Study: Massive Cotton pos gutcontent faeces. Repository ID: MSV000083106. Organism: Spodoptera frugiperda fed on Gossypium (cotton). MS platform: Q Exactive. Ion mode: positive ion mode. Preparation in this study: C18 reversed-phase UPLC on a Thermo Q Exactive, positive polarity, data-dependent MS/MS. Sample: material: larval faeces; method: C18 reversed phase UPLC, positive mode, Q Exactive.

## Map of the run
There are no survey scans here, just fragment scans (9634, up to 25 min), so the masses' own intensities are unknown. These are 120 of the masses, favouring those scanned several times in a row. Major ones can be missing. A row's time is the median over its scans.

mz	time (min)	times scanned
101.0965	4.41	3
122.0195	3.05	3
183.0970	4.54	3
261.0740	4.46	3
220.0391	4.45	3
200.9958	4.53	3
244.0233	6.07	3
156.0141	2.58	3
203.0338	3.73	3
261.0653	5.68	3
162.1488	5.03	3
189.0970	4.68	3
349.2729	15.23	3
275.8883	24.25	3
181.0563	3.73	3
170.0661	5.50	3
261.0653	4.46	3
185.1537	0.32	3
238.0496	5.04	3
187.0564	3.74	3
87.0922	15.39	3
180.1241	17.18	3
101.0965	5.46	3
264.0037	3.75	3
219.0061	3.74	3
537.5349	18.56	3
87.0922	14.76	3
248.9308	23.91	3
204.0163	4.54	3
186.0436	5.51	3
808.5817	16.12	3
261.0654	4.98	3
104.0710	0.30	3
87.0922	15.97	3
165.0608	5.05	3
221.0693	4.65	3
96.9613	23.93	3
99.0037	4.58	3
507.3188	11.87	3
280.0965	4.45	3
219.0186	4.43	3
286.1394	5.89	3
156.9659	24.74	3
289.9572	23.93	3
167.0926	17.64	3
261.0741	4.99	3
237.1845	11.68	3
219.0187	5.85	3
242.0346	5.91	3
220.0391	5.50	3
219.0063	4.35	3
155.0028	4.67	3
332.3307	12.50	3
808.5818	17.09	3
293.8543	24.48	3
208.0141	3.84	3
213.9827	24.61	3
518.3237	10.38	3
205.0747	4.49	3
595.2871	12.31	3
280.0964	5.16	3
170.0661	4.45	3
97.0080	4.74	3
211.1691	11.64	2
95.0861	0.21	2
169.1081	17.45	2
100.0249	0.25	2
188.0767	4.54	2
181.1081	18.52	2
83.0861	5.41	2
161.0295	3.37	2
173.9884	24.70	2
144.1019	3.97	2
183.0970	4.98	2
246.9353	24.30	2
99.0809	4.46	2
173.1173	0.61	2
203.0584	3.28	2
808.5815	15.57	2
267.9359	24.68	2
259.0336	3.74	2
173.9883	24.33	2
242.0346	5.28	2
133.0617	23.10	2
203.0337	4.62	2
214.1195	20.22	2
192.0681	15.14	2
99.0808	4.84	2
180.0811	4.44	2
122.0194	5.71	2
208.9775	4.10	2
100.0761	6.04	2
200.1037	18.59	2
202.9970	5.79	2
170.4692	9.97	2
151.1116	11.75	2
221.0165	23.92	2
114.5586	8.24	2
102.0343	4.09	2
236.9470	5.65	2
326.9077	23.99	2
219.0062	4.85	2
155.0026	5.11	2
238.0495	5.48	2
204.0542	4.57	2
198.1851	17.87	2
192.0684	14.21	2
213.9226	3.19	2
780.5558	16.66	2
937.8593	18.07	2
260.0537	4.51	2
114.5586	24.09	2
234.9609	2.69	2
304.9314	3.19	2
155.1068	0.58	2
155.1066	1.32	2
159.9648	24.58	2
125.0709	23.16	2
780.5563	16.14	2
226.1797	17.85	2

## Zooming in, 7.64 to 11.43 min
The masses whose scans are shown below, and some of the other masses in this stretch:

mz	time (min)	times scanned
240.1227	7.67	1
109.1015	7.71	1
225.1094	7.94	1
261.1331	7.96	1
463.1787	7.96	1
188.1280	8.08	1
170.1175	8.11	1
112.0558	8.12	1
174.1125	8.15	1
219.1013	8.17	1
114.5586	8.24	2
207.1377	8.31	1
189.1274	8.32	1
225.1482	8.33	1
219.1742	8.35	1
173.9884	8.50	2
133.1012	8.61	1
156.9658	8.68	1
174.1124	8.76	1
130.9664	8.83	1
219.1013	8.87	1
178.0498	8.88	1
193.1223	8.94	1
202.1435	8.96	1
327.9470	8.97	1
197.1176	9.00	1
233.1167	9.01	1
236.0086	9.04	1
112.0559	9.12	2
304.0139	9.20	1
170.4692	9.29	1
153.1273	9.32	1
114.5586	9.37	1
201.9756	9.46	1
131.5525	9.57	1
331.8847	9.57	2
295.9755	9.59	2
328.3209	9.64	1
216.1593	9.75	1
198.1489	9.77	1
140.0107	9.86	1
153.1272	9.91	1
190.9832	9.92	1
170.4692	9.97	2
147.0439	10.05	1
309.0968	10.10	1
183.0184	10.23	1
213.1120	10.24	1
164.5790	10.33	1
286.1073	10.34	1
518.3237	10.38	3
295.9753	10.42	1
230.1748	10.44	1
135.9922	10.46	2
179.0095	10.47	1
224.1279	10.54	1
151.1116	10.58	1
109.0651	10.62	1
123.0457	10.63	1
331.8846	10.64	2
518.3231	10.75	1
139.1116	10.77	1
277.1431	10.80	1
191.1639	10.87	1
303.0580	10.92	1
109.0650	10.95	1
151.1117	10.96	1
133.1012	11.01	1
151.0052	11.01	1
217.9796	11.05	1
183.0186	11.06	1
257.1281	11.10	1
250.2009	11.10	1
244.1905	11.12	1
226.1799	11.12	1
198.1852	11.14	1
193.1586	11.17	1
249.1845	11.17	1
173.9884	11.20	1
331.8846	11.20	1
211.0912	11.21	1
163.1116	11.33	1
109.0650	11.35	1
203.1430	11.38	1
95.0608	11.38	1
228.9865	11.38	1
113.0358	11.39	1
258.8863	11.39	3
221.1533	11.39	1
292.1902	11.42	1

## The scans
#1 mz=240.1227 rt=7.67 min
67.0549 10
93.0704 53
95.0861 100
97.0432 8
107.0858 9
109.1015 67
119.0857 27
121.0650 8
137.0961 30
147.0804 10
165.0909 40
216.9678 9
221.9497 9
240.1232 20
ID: The ion is C12H18NO4+.
Peak formulas, by exact mass: 240.1232 C12H18NO4+ (precursor); 165.0909 C10H13O2+; 147.0804 C10H11O+; 137.0961 C9H13O+; 121.0650 C8H9O+; 119.0857 C9H11+; 109.1015 C8H13+; 107.0858 C8H11+; 95.0861 C7H11+; 93.0704 C7H9+; 67.0549 C5H7+

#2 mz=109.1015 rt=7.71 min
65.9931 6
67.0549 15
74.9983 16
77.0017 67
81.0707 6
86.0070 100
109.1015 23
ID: The ion is C8H13+. Possibly formed in the source. Some main peaks are unassigned, so the spectrum may be mixed.

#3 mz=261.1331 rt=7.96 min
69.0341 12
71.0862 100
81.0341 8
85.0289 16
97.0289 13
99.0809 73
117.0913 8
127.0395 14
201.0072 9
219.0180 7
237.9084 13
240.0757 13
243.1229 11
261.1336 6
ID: The ion is C12H21O6+.
Peak formulas, by exact mass: 261.1336 C12H21O6+ (precursor); 243.1229 C12H19O5+; 127.0395 C6H7O3+; 117.0913 C6H13O2+; 99.0809 C6H11O+; 97.0289 C5H5O2+; 85.0289 C4H5O2+; 81.0341 C5H5O+; 71.0862 C5H11+; 69.0341 C4H5O+

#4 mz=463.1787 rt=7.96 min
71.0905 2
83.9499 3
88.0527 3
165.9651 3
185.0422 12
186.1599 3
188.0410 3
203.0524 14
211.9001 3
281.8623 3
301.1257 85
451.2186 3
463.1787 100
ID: Likely formula C18H32O12 ([M+Na]+, ion C18H32NaO12+).
Peak formulas, by exact mass: 463.1787 C18H32NaO12+ (precursor); 301.1257 C12H22NaO7+; 203.0524 C6H12NaO6+; 185.0422 C6H10NaO5+

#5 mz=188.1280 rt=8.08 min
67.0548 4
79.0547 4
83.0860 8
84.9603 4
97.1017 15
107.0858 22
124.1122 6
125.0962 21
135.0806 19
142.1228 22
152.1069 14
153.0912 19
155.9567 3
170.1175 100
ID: Tentatively 9-amino-9-oxononanoic acid, NC(=O)CCCCCCCC(=O)O (C9H17NO3, [M+H]+).
Peak formulas, by exact mass: 170.1175 C9H16NO2+; 153.0912 C9H13O2+; 152.1069 C9H14NO+; 142.1228 C8H16NO+; 135.0806 C9H11O+; 125.0962 C8H13O+; 124.1122 C8H14N+; 107.0858 C8H11+; 97.1017 C7H13+; 83.0860 C6H11+; 67.0548 C5H7+
Candidates for C9H17NO3 [M+H]+, with the chance of each: 0.52 9-amino-9-oxononanoic acid, NC(=O)CCCCCCCC(=O)O; 0.07 8-amino-7-oxononanoic acid, CC(N)C(=O)CCCCCC(=O)O; 0.05 8-amino-2-methyl-8-oxooctanoic acid, CC(CCCCCC(N)=O)C(=O)O; 0.36 something else

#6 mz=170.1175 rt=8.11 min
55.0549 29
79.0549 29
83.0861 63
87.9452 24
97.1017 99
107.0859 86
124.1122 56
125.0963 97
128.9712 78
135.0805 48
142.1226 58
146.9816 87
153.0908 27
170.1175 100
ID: Comes out with scan 5, and the two masses fit one molecule, C9H17NO3, as [M+H]+ there and [M+H-H2O]+ here. So this ion is probably C9H16NO2+.
Peak formulas, by exact mass: 170.1175 C9H16NO2+ (precursor); 153.0908 C9H13O2+; 142.1226 C8H16NO+; 135.0805 C9H11O+; 125.0963 C8H13O+; 124.1122 C8H14N+; 107.0859 C8H11+; 97.1017 C7H13+; 83.0861 C6H11+; 79.0549 C6H7+; 55.0549 C4H7+

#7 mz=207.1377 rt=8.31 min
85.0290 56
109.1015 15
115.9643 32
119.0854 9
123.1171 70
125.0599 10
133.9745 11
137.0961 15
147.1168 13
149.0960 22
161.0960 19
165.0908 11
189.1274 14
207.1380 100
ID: The ion is C13H19O2+.
Peak formulas, by exact mass: 207.1380 C13H19O2+ (precursor); 189.1274 C13H17O+; 165.0908 C10H13O2+; 161.0960 C11H13O+; 149.0960 C10H13O+; 147.1168 C11H15+; 137.0961 C9H13O+; 125.0599 C7H9O2+; 123.1171 C9H15+; 119.0854 C9H11+; 109.1015 C8H13+; 85.0290 C4H5O2+

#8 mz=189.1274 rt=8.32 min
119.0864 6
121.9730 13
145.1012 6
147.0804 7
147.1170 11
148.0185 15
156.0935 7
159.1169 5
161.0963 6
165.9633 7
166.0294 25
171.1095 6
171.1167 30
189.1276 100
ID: The ion is C13H17O+.
Peak formulas, by exact mass: 189.1276 C13H17O+ (precursor); 171.1167 C13H15+; 161.0963 C11H13O+; 159.1169 C12H15+; 156.0935 C12H12+•; 147.1170 C11H15+; 147.0804 C10H11O+; 145.1012 C11H13+; 119.0864 C9H11+

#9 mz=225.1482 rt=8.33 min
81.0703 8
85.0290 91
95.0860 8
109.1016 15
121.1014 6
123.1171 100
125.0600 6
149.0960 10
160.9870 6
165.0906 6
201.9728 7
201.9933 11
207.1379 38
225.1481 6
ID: The ion is C13H21O3+.
Peak formulas, by exact mass: 225.1481 C13H21O3+ (precursor); 207.1379 C13H19O2+; 165.0906 C10H13O2+; 149.0960 C10H13O+; 125.0600 C7H9O2+; 123.1171 C9H15+; 121.1014 C9H13+; 109.1016 C8H13+; 95.0860 C7H11+; 85.0290 C4H5O2+; 81.0703 C6H9+

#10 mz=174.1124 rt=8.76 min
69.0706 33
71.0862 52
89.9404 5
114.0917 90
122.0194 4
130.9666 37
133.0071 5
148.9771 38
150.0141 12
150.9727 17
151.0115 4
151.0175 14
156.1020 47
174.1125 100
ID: The ion is C8H16NO3+.
Peak formulas, by exact mass: 174.1125 C8H16NO3+ (precursor); 156.1020 C8H14NO2+; 114.0917 C6H12NO+; 71.0862 C5H11+; 69.0706 C5H9+

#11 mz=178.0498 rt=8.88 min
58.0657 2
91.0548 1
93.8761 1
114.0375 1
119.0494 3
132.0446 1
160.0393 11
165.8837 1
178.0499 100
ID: The ion is C9H8NO3+.
Peak formulas, by exact mass: 178.0499 C9H8NO3+ (precursor); 160.0393 C9H6NO2+; 132.0446 C8H6NO+; 119.0494 C8H7O+; 91.0548 C7H7+

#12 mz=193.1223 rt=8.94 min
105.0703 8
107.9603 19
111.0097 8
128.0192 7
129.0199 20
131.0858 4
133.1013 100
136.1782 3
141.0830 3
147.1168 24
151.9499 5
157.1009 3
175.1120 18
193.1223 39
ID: The ion is C12H17O2+.
Peak formulas, by exact mass: 193.1223 C12H17O2+ (precursor); 175.1120 C12H15O+; 147.1168 C11H15+; 133.1013 C10H13+; 105.0703 C8H9+

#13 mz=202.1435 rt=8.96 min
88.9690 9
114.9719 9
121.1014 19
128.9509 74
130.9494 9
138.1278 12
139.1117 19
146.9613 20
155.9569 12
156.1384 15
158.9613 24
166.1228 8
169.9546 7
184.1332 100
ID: Likely formula C10H19NO3 ([M+H]+, ion C10H20NO3+).
Peak formulas, by exact mass: 184.1332 C10H18NO2+; 166.1228 C10H16NO+; 156.1384 C9H18NO+; 139.1117 C9H15O+; 138.1278 C9H16N+; 121.1014 C9H13+
Candidates for C10H19NO3 [M+H]+, with the chance of each: 0.46 10-amino-10-oxodecanoic acid, NC(=O)CCCCCCCCC(=O)O; 0.54 something else

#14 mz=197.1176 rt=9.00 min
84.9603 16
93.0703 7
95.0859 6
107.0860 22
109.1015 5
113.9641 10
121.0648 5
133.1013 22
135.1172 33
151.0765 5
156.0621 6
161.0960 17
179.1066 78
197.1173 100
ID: Tentative: Loliolide (C11H16O3, [M+H]+), CC1(C)CC(O)CC2(C)OC(=O)C=C12, or a close isomer.
Peak formulas, by exact mass: 197.1173 C11H17O3+ (precursor); 179.1066 C11H15O2+; 161.0960 C11H13O+; 151.0765 C9H11O2+; 135.1172 C10H15+; 133.1013 C10H13+; 121.0648 C8H9O+; 109.1015 C8H13+; 107.0860 C8H11+; 95.0859 C7H11+; 93.0703 C7H9+

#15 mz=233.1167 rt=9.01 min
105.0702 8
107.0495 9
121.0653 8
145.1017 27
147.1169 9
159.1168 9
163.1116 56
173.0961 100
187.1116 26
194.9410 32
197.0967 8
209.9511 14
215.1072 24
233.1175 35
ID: The ion is C14H17O3+.
Peak formulas, by exact mass: 233.1175 C14H17O3+ (precursor); 215.1072 C14H15O2+; 197.0967 C14H13O+; 187.1116 C13H15O+; 173.0961 C12H13O+; 163.1116 C11H15O+; 159.1168 C12H15+; 147.1169 C11H15+; 145.1017 C11H13+; 121.0653 C8H9O+; 107.0495 C7H7O+; 105.0702 C8H9+

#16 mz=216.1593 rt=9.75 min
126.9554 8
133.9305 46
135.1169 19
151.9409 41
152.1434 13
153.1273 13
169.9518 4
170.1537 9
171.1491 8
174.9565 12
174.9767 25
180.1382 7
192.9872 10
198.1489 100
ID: Likely formula C11H21NO3 ([M+H]+, ion C11H22NO3+).
Peak formulas, by exact mass: 198.1489 C11H20NO2+; 180.1382 C11H18NO+; 170.1537 C10H20NO+; 153.1273 C10H17O+; 152.1434 C10H18N+; 135.1169 C10H15+
Candidates for C11H21NO3 [M+H]+, with the chance of each: 0.12 11-amino-11-oxoundecanoic acid, NC(=O)CCCCCCCCCC(=O)O (in silico); 0.88 something else

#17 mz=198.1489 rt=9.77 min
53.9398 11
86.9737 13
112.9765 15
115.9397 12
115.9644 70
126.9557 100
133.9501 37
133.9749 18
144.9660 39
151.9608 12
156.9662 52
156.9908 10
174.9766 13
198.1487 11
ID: Ion formula probably C11H20NO2+. Some main peaks are unassigned, so the spectrum may be mixed.

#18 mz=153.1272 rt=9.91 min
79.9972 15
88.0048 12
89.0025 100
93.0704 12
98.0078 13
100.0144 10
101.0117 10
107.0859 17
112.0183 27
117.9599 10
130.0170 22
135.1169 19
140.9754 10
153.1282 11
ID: Likely formula C10H16O ([M+H]+, ion C10H17O+). Some main peaks are unassigned, so the spectrum may be mixed.

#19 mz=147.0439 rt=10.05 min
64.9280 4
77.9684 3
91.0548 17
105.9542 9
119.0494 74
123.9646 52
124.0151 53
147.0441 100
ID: The ion is C9H7O2+. Possibly formed in the source.

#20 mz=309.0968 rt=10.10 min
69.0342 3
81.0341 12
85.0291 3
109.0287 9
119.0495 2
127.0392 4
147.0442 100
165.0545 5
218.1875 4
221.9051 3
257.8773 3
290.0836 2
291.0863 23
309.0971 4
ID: The ion is C15H17O7+.
Peak formulas, by exact mass: 309.0971 C15H17O7+ (precursor); 291.0863 C15H15O6+; 165.0545 C9H9O3+; 147.0442 C9H7O2+; 109.0287 C6H5O2+; 81.0341 C5H5O+

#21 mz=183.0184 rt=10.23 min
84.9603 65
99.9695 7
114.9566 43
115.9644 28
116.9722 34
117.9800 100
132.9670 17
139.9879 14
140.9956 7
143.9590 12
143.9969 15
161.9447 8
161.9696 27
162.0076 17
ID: Likely inorganic or metal-containing ion.

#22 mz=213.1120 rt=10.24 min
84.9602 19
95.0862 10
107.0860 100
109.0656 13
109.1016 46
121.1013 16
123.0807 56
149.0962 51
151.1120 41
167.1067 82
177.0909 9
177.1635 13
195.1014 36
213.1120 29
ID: Likely formula C11H16O4 ([M+H]+, ion C11H17O4+).
Peak formulas, by exact mass: 213.1120 C11H17O4+ (precursor); 195.1014 C11H15O3+; 177.0909 C11H13O2+; 167.1067 C10H15O2+; 151.1120 C10H15O+; 149.0962 C10H13O+; 123.0807 C8H11O+; 121.1013 C9H13+; 109.1016 C8H13+; 109.0656 C7H9O+; 107.0860 C8H11+; 95.0862 C7H11+

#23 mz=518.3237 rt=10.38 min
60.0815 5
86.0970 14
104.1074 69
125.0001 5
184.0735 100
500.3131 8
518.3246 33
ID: Fragments are those of a lysophosphatidylcholine. Mass fits LPC 18:3, C26H48NO7P, as [M+H]+.
Peak formulas, by exact mass: 518.3246 C26H49NO7P+ (precursor); 184.0735 C5H15NO4P+; 125.0001 C2H6O4P+; 104.1074 C5H14NO+; 86.0970 C5H12N+; 60.0815 C3H10N+

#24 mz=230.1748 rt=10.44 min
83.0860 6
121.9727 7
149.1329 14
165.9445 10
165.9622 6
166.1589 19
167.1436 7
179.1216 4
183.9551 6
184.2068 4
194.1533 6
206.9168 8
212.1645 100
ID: Likely formula C12H23NO3 ([M+H]+, ion C12H24NO3+).
Peak formulas, by exact mass: 212.1645 C12H22NO2+; 167.1436 C11H19O+; 166.1589 C11H20N+; 149.1329 C11H17+; 83.0860 C6H11+
Candidates for C12H23NO3 [M+H]+, with the chance of each: 0.21 12-amino-12-oxododecanoic acid, NC(=O)CCCCCCCCCCC(=O)O (in silico); 0.79 something else

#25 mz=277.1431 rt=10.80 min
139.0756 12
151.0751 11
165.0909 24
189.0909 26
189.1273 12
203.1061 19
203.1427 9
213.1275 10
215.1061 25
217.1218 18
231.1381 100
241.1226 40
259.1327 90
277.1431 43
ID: Likely formula C16H20O4 ([M+H]+, ion C16H21O4+).
Peak formulas, by exact mass: 277.1431 C16H21O4+ (precursor); 259.1327 C16H19O3+; 241.1226 C16H17O2+; 231.1381 C15H19O2+; 213.1275 C15H17O+; 203.1427 C14H19O+; 189.1273 C13H17O+; 189.0909 C12H13O2+; 165.0909 C10H13O2+; 151.0751 C9H11O2+; 139.0756 C8H11O2+
Candidates, with the chance of each: 0.21 CC1=C(C)C(=O)C(CCC2(C)CCC(=O)O2)=C(C)C1=O as [M+H]+; 0.16 CC(=CCC1=C(C)C(=O)C(C)=C(C)C1=O)CCC(=O)O as [M+H]+; 0.07 Tocopheronic acid, CC1=C(C)C(=O)C(CCC(C)(O)CCC(=O)O)=C(C)C1=O as [M+H-H2O]+; 0.56 something else

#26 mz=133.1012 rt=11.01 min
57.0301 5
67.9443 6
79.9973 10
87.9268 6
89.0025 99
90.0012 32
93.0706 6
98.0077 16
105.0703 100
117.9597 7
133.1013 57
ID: The ion is C10H13+.

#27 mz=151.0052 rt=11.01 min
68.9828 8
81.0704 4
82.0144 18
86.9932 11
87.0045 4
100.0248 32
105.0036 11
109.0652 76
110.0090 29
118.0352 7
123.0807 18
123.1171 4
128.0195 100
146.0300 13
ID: Formula: undetermined. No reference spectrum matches.

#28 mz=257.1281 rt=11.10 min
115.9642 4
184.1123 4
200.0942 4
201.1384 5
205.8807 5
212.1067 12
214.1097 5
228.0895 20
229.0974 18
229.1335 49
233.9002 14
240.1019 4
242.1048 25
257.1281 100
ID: The ion is C15H17N2O2+.
Peak formulas, by exact mass: 257.1281 C15H17N2O2+ (precursor); 242.1048 C14H14N2O2+•; 240.1019 C15H14NO2+; 229.1335 C14H17N2O+; 229.0974 C13H13N2O2+; 228.0895 C13H12N2O2+•; 214.1097 C13H14N2O+•; 212.1067 C14H14NO+; 201.1384 C13H17N2+; 184.1123 C13H14N+

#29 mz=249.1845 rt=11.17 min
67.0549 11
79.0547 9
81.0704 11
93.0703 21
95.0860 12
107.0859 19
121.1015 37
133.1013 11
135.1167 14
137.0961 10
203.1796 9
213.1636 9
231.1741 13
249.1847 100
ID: The ion is C16H25O2+.
Peak formulas, by exact mass: 249.1847 C16H25O2+ (precursor); 231.1741 C16H23O+; 213.1636 C16H21+; 203.1796 C15H23+; 137.0961 C9H13O+; 135.1167 C10H15+; 133.1013 C10H13+; 121.1015 C9H13+; 107.0859 C8H11+; 95.0860 C7H11+; 93.0703 C7H9+; 81.0704 C6H9+; 79.0547 C6H7+; 67.0549 C5H7+

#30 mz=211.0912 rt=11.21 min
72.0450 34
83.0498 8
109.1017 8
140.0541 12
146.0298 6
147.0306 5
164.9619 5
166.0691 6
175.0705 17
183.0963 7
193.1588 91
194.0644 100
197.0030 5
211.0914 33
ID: Mass differences fit NH3 to 194.0644, 2 H2O to 175.0705. Small ions: 109.1017 C8H13+, 83.0498 C5H7O+, 72.0450 C3H6NO+. Formula: undetermined. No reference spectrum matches.

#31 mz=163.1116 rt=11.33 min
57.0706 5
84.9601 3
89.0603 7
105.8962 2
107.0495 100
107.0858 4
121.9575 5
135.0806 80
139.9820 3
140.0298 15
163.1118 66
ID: The ion is C11H15O+.
Peak formulas, by exact mass: 163.1118 C11H15O+ (precursor); 135.0806 C9H11O+; 107.0495 C7H7O+; 57.0706 C4H9+
Candidates for C11H16O2 [M+H-H2O]+, with the chance of each: 0.17 1-(4-ethoxyphenyl)propan-1-ol, CCOc1ccc(C(O)CC)cc1; 0.83 something else

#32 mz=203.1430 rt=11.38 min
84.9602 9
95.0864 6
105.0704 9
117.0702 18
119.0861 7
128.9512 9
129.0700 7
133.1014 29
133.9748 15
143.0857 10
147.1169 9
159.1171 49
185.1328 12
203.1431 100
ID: The ion is C14H19O+.
Peak formulas, by exact mass: 203.1431 C14H19O+ (precursor); 185.1328 C14H17+; 159.1171 C12H15+; 147.1169 C11H15+; 143.0857 C11H11+; 133.1014 C10H13+; 129.0700 C10H9+; 119.0861 C9H11+; 117.0702 C9H9+; 105.0704 C8H9+; 95.0864 C7H11+

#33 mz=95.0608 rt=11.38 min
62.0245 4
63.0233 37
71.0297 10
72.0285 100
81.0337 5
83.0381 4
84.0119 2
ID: Small ions: 63.0233 C5H3+. Formula: undetermined. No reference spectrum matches.

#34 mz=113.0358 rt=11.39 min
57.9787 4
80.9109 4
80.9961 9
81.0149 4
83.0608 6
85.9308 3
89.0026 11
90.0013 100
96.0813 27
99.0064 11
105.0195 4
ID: Formula: undetermined. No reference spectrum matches.

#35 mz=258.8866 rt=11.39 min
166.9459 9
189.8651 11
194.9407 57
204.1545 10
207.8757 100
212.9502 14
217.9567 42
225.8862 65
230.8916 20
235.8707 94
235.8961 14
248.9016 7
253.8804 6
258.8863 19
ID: Likely iron adduct ion: Fe2C4H5NO5+.

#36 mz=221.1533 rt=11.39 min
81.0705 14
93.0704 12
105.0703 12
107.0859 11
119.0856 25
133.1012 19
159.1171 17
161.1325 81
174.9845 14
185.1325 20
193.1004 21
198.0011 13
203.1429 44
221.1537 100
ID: Likely formula C14H20O2 ([M+H]+, ion C14H21O2+).
Peak formulas, by exact mass: 221.1537 C14H21O2+ (precursor); 203.1429 C14H19O+; 185.1325 C14H17+; 161.1325 C12H17+; 159.1171 C12H15+; 133.1012 C10H13+; 119.0856 C9H11+; 107.0859 C8H11+; 105.0703 C8H9+; 93.0704 C7H9+; 81.0705 C6H9+

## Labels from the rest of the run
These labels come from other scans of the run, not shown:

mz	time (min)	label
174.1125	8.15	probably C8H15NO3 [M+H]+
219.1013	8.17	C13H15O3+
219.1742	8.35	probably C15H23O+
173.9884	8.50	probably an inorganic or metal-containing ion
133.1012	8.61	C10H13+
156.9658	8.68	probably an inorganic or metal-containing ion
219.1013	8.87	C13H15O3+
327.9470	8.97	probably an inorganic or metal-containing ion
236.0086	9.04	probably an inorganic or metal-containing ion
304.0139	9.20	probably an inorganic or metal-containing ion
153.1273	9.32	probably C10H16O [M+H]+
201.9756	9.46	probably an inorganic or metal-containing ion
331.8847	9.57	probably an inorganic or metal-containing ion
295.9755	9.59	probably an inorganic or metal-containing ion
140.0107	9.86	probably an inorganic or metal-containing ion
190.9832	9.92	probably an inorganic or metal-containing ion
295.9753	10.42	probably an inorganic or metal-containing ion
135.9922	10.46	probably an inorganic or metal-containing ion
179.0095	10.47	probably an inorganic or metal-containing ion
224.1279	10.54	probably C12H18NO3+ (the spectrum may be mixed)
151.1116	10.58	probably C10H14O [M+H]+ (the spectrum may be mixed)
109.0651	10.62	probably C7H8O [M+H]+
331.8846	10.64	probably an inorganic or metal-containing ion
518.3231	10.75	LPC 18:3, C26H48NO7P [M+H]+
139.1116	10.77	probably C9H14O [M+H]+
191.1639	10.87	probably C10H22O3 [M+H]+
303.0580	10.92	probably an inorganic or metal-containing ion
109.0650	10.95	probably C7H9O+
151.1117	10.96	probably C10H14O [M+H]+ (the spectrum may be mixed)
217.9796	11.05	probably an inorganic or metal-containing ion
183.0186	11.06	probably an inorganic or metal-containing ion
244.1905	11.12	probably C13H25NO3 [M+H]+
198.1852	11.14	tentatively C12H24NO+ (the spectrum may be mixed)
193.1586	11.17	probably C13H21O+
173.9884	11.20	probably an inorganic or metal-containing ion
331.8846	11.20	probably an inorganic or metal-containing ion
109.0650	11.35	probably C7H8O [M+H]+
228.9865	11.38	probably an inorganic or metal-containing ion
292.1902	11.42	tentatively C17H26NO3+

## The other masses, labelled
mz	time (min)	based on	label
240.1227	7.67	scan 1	C12H18NO4+
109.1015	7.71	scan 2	probably C8H13+ (the spectrum may be mixed)
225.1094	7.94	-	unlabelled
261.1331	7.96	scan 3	C12H21O6+
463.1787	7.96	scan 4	probably C18H32O12 [M+Na]+
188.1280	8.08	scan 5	tentatively 9-amino-9-oxononanoic acid, C9H17NO3 [M+H]+
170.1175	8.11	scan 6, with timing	probably [M+H-H2O]+ of the molecule that gives 188.1280 (tentatively 9-amino-9-oxononanoic acid)
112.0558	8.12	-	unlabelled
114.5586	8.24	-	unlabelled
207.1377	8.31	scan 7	C13H19O2+
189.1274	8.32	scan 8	C13H17O+
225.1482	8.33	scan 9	C13H21O3+
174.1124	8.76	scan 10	C8H16NO3+
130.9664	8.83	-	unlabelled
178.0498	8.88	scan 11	C9H8NO3+
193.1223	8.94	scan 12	C12H17O2+
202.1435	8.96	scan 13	probably C10H19NO3 [M+H]+
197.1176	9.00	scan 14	tentatively Loliolide or an isomer, C11H16O3 [M+H]+
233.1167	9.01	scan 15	C14H17O3+
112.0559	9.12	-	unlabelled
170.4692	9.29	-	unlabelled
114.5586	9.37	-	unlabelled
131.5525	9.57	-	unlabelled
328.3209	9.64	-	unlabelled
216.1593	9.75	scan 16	probably C11H21NO3 [M+H]+
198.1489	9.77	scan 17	tentatively C11H20NO2+ (the spectrum may be mixed)
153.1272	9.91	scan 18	probably C10H16O [M+H]+ (the spectrum may be mixed)
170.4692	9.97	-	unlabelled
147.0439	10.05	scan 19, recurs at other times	probably C9H7O2+ (perhaps background, or a peak's tail)
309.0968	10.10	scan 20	C15H17O7+
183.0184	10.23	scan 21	probably an inorganic or metal-containing ion
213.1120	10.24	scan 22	probably C11H16O4 [M+H]+
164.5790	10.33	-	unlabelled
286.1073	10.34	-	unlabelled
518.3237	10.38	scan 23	LPC 18:3, C26H48NO7P [M+H]+
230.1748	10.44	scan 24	probably C12H23NO3 [M+H]+
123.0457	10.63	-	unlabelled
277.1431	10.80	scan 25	probably C16H20O4 [M+H]+
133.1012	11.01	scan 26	probably C10H13+
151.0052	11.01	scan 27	unlabelled
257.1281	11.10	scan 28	C15H17N2O2+
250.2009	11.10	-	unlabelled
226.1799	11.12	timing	probably [M+H-H2O]+ of the molecule that gives 244.1905 (C13H25NO3)
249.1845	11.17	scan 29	C16H25O2+
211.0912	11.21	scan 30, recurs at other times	unlabelled (perhaps background, or a peak's tail)
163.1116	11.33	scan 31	C11H15O+
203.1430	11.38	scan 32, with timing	probably [M+H-H2O]+ of the molecule that gives 221.1533 (C14H20O2)
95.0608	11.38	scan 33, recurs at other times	unlabelled (perhaps background, or a peak's tail)
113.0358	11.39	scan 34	unlabelled
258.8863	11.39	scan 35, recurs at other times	probably an iron adduct ion (perhaps background, or a peak's tail)
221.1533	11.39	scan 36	probably C14H20O2 [M+H]+

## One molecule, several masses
- At 8.08 min, 2 masses probably come from one molecule, tentatively 9-amino-9-oxononanoic acid (C9H17NO3): 188.1280 [M+H]+ and 170.1175 [M+H-H2O]+.
- At 11.12 min, 2 masses probably come from one molecule, C13H25NO3: 244.1905 [M+H]+ and 226.1799 [M+H-H2O]+.
- At 11.39 min, 2 masses probably come from one molecule, C14H20O2: 221.1533 [M+H]+ and 203.1430 [M+H-H2O]+.